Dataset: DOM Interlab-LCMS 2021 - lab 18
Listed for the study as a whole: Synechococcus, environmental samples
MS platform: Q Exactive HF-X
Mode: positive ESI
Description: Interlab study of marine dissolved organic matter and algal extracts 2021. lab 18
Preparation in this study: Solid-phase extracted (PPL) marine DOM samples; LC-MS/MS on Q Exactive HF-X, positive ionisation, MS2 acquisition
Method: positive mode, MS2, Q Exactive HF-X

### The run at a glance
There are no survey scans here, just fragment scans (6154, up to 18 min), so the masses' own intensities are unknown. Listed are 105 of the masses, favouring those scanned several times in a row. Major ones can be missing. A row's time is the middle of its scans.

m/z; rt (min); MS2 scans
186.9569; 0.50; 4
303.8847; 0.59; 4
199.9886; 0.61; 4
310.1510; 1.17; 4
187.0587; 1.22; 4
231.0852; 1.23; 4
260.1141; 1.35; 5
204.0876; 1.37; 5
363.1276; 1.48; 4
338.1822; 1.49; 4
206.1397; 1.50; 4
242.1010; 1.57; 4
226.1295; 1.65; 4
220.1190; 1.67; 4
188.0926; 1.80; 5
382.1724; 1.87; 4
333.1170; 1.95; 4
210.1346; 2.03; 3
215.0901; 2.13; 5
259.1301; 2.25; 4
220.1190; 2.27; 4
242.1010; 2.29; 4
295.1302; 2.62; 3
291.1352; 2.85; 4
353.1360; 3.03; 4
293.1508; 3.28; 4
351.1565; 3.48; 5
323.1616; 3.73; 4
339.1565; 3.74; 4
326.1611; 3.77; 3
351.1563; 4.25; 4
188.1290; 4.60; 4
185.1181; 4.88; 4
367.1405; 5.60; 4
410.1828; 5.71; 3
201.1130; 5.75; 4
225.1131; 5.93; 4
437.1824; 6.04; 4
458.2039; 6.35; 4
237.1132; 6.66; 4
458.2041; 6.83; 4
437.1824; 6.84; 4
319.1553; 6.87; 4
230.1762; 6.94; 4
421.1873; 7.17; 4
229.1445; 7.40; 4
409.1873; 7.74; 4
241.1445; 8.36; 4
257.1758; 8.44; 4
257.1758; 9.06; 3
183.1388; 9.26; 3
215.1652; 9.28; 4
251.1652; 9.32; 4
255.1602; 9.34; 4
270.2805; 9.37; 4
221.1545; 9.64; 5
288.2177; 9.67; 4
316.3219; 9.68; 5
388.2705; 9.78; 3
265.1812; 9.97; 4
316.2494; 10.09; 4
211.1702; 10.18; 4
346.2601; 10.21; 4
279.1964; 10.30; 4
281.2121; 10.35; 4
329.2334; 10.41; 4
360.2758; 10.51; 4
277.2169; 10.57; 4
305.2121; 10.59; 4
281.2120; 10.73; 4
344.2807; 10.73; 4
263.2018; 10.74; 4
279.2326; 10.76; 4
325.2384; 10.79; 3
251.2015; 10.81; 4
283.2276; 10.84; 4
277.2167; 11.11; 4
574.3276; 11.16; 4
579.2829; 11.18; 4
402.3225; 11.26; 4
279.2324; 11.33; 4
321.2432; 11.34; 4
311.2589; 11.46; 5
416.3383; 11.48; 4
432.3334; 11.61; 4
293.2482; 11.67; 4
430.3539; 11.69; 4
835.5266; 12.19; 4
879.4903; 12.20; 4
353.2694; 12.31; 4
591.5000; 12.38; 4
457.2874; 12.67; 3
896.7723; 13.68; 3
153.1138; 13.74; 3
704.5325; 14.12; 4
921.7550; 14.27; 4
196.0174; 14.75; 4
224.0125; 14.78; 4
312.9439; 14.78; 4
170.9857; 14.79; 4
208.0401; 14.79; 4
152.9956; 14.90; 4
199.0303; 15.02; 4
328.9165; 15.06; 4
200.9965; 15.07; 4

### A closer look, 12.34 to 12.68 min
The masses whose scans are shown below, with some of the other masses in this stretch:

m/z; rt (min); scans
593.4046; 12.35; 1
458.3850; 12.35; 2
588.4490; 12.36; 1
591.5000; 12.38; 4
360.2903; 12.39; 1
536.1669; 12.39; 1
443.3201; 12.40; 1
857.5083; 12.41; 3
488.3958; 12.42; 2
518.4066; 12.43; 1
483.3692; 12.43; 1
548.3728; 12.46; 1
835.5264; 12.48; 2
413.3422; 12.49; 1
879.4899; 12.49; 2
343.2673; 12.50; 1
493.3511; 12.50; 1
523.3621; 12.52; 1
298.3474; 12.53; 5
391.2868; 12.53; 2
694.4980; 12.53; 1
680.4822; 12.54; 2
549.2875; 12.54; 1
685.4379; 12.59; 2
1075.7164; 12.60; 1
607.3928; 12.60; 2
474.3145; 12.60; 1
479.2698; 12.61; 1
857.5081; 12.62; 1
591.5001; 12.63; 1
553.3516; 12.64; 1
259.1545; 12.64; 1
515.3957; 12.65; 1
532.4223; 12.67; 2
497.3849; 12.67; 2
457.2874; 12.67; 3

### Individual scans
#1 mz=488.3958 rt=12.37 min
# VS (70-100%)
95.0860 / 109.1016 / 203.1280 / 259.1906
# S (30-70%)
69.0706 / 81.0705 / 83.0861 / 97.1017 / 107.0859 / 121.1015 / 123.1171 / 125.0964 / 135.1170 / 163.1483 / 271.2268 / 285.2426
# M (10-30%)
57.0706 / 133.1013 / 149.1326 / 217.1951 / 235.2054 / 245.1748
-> C27H54NO6+; most likely C27H50O6 as [M+NH4]+. No structure assigned.

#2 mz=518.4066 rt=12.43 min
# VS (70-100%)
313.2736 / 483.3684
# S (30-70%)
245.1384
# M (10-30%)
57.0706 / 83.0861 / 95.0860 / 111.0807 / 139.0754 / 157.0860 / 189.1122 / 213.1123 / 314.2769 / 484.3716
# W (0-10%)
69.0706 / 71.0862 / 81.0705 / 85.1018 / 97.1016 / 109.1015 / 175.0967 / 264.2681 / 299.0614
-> Fragment formulas: 483.3684 C28H51O6+, 313.2736 C19H37O3+. Tentative composition C28H56NO7+.

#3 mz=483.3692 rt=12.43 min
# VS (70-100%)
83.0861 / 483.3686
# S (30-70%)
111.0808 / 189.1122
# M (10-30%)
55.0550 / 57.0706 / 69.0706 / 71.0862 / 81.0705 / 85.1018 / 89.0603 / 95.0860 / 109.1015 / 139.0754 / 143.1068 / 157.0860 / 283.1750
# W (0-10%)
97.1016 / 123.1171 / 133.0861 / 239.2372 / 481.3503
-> Tentative composition C28H51O6+.

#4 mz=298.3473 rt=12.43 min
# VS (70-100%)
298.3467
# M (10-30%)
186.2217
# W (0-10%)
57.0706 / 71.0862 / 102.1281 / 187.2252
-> The ion is C20H44N+. Class: Organonitrogen compounds.

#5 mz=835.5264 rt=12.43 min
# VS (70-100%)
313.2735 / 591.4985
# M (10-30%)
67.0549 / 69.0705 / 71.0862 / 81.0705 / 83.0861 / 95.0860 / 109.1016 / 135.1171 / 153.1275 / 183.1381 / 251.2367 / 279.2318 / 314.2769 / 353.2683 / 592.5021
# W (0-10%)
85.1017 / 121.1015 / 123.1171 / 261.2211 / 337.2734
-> By mass alone: 109.1016 C8H13+, 95.0860 C7H11+, 83.0861 C6H11+, 81.0705 C6H9+, 71.0862 C5H11+.

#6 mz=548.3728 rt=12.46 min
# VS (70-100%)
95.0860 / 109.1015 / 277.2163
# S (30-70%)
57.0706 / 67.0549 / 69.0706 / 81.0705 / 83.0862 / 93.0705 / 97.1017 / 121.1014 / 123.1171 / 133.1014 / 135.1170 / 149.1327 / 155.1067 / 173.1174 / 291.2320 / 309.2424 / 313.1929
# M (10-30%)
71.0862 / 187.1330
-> Candidate ion formulas, none certain: C28H55NO7P+ 0.51. The first would be C28H54NO7P as [M+H]+. By mass alone: 135.1170 C10H15+, 133.1014 C10H13+, 109.1015 C8H13+, 95.0860 C7H11+, 81.0705 C6H9+.

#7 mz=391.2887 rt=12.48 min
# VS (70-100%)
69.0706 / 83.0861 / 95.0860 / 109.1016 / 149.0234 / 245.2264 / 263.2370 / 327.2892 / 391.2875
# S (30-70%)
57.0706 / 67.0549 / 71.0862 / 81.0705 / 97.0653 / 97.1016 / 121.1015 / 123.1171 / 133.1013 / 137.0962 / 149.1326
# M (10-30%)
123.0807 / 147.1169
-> Candidate ion formulas, none certain: C21H43O4S+ 0.42. By mass alone: 109.1016 C8H13+, 95.0860 C7H11+, 83.0861 C6H11+, 81.0705 C6H9+, 69.0706 C5H9+.

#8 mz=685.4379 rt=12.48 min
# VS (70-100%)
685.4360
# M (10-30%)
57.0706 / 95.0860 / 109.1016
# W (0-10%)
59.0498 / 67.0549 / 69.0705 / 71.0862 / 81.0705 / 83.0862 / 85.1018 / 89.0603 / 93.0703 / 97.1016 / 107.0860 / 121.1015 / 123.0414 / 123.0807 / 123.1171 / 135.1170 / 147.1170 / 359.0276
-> Likely Tris(2,4-di-tert-butylphenyl)phosphate, CC(C)(C)c1ccc(OP(=O)(Oc2ccc(C(C)(C)C)cc2C(C)(C)C)Oc2ccc(C(C)(C)C)cc2C(C)(C)C)c(C(C)(C)C)c1 (C42H63O4P, [M+Na]+). Class: Organic phosphoric acids and derivatives. Another ion of the same compound would help confirm this.

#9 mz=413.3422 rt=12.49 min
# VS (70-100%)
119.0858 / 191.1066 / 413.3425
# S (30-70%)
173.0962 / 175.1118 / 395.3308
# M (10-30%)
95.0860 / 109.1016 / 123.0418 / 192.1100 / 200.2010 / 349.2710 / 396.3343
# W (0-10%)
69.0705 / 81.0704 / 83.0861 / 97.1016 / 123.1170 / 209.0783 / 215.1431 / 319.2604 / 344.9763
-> The ion is C28H45O2+. Class: Steroids and steroid derivatives.

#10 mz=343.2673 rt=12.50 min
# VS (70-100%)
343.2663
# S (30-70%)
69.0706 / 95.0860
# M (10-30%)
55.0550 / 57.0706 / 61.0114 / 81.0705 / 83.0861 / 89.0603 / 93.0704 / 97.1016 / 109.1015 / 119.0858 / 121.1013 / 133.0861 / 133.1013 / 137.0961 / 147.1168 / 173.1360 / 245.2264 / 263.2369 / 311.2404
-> Tentative composition C20H39O2S+.

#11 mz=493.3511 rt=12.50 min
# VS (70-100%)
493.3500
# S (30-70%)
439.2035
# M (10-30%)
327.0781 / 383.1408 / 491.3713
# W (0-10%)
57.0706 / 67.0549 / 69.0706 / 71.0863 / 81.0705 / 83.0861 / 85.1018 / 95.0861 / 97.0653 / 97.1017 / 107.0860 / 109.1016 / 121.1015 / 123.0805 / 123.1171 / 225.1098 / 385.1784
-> Elutes with scan 1, and together they fit one molecule, C27H50O6, as [M+NH4]+ there and [M+Na]+ here. That would make the ion C27H50NaO6+.

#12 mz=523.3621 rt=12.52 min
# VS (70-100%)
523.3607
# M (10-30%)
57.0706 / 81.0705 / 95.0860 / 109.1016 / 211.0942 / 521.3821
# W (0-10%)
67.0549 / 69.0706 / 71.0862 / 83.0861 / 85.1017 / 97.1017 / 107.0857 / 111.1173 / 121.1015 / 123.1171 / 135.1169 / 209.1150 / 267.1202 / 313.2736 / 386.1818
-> By mass alone: 109.1016 C8H13+, 95.0860 C7H11+, 81.0705 C6H9+, 71.0862 C5H11+, 57.0706 C4H9+.

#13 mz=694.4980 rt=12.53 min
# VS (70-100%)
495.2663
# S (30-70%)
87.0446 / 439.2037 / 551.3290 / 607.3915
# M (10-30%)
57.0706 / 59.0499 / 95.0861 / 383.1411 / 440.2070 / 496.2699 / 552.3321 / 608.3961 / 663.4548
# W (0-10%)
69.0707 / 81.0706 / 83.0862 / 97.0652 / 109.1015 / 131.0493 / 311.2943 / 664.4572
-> Candidate ion formulas, none certain: C36H74NO7P2+ 0.18. Mass differences fit CH5N to 663.4548. By mass alone: 95.0861 C7H11+, 87.0446 C4H7O2+, 81.0706 C6H9+, 59.0499 C3H7O+, 57.0706 C4H9+.

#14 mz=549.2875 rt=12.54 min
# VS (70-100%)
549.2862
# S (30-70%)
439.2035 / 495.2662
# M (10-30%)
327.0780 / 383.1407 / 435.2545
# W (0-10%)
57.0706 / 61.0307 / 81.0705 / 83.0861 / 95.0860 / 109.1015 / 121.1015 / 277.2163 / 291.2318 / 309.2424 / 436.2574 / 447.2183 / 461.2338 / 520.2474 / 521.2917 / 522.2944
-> Mass differences fit CO to 521.2917. By mass alone: 109.1015 C8H13+, 95.0860 C7H11+, 83.0861 C6H11+, 81.0705 C6H9+, 57.0706 C4H9+.

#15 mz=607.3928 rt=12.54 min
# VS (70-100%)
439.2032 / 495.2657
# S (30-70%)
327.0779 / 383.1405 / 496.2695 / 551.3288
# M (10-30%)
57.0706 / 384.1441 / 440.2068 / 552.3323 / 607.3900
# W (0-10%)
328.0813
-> C38H56O4P+; most likely C38H55O4P as [M+H]+. No structure assigned. Class: Organic phosphoric acids and derivatives.
Structure candidates for C38H55O4P [M+H]+, most likely first:
  CC(C)(C)c1ccc(OP(=O)(Oc2ccc(C(C)(C)C)cc2C(C)(C)C)Oc2ccc(C(C)(C)C)cc2C(C)(C)C)cc1 (in silico) 20%
  other 80%

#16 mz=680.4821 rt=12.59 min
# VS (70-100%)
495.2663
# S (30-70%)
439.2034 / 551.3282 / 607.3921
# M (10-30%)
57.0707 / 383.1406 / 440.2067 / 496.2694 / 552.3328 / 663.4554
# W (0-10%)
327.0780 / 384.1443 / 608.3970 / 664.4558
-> Elutes with scan 8, and the two masses fit one molecule, C42H63O4P, as [M+Na]+ there and [M+NH4]+ here. Likely Tris(2,4-di-tert-butylphenyl)phosphate, CC(C)(C)c1ccc(OP(=O)(Oc2ccc(C(C)(C)C)cc2C(C)(C)C)Oc2ccc(C(C)(C)C)cc2C(C)(C)C)c(C(C)(C)C)c1 (C42H63O4P, [M+NH4]+). Class: Organic phosphoric acids and derivatives.
Structure candidates for C42H63O4P [M+NH4]+, most likely first:
  Tris(2,4-di-tert-butylphenyl)phosphate, CC(C)(C)c1ccc(OP(=O)(Oc2ccc(C(C)(C)C)cc2C(C)(C)C)Oc2ccc(C(C)(C)C)cc2C(C)(C)C)c(C(C)(C)C)c1 85%
  other 15%

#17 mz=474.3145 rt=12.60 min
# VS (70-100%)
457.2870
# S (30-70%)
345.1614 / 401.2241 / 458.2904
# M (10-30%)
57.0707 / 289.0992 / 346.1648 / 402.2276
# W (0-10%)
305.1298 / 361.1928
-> Tentative composition C28H45NO3P+. Another ion of the same compound would help confirm this.

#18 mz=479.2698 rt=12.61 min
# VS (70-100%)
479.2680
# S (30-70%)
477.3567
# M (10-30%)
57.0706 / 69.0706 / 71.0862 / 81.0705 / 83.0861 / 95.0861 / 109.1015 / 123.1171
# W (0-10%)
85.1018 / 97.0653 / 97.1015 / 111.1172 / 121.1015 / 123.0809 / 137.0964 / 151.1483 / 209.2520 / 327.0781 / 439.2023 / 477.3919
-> Tentative composition C28H41NaO3P+. Another ion of the same compound would help confirm this.

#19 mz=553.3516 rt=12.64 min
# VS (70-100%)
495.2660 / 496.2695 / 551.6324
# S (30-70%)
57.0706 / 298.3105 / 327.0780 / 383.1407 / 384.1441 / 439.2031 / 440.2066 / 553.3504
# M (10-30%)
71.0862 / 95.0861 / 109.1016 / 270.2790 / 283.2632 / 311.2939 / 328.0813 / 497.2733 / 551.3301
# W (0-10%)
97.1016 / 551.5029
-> The ion is C29H54KO7+. Another ion of the same compound would help confirm this. Much of the strong signal is not assigned to this ion.

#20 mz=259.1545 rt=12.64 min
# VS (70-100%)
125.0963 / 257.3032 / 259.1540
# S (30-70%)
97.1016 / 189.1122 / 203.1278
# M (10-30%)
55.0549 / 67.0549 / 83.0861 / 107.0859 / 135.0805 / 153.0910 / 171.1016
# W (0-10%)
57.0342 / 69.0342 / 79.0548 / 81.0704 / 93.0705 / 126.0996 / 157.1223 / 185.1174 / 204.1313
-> Peaks explained: 203.1278 C10H19O4+, 189.1122 C9H17O4+, 171.1016 C9H15O3+, 125.0963 C8H13O+, 107.0859 C8H11+, 97.1016 C7H13+. The ion is C13H23O5+.

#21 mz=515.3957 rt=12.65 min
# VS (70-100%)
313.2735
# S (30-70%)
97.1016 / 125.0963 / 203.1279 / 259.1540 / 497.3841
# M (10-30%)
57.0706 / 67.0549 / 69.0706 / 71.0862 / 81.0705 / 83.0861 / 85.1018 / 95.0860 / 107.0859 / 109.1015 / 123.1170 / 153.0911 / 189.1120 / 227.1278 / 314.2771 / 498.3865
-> Fragment formulas: 497.3841 C29H53O6+, 313.2735 C19H37O3+. C29H55O7+; most likely C29H54O7 as [M+H]+. No structure assigned. Class: Glycerolipids.
Structure candidates for C29H54O7 [M+H]+, most likely first:
  CCCCCCCCCCCCCCCC(=O)OCC(CO)OC(=O)CCCCCCCC(=O)OC (in silico) 6%
  CCCCCCCCCCCCCCCC(=O)OC(CO)COC(=O)CCCCCCCC(=O)OC (in silico) 5%
  other 89%

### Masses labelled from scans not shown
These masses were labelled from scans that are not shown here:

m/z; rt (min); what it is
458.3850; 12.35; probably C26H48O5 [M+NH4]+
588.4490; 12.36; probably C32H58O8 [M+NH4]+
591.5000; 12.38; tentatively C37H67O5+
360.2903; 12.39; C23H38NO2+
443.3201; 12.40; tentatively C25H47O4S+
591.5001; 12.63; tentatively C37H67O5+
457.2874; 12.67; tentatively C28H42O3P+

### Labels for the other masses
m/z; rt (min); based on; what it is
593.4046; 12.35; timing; probably [M+Na]+ of the molecule that gives 588.4490 (C32H58O8)
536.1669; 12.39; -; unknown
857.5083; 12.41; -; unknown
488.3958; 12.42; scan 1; probably C27H50O6 [M+NH4]+
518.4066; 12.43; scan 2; tentatively C28H56NO7+
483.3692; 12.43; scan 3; tentatively C28H51O6+
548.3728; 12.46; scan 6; unknown
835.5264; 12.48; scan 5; unknown
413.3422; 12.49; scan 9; C28H45O2+
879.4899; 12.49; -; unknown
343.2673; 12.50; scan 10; tentatively C20H39O2S+
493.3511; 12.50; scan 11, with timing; probably [M+Na]+ of the molecule that gives 488.3958 (C27H50O6)
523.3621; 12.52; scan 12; unknown
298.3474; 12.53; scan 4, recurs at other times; C20H44N+ (perhaps background, or a peak's tail)
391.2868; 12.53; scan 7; unknown
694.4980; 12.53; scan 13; unknown
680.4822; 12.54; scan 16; likely Tris(2,4-di-tert-butylphenyl)phosphate, C42H63O4P [M+NH4]+, usually a lab contaminant
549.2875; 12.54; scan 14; unknown
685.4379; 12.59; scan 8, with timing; probably [M+Na]+ of the molecule that gives 680.4822 (likely Tris(2,4-di-tert-butylphenyl)phosphate), usually a lab contaminant
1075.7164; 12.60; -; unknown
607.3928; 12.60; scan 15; probably C38H55O4P [M+H]+
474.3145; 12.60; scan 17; tentatively C28H45NO3P+
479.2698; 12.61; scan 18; tentatively C28H41NaO3P+
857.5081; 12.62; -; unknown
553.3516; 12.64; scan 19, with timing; probably [M+K]+ of the molecule that gives 515.3957 (C29H54O7)
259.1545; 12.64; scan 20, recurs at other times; C13H23O5+ (perhaps background, or a peak's tail)
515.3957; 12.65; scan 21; probably C29H54O7 [M+H]+
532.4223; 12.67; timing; probably [M+NH4]+ of the molecule that gives 515.3957 (C29H54O7)
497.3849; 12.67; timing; probably [M+H-H2O]+ of the molecule that gives 515.3957 (C29H54O7)

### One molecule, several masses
- At 12.36 min, 2 masses probably come from one molecule, C32H58O8: 588.4490 [M+NH4]+ and 593.4046 [M+Na]+.
- At 12.42 min, 2 masses probably come from one molecule, C27H50O6: 488.3958 [M+NH4]+ and 493.3511 [M+Na]+.
- At 12.54 min, 2 masses probably come from one molecule, likely Tris(2,4-di-tert-butylphenyl)phosphate (C42H63O4P), usually a lab contaminant: 680.4822 [M+NH4]+ and 685.4379 [M+Na]+.
- At 12.65 min, 4 masses probably come from one molecule, C29H54O7: 515.3957 [M+H]+, 532.4223 [M+NH4]+, 553.3516 [M+K]+ and 497.3849 [M+H-H2O]+.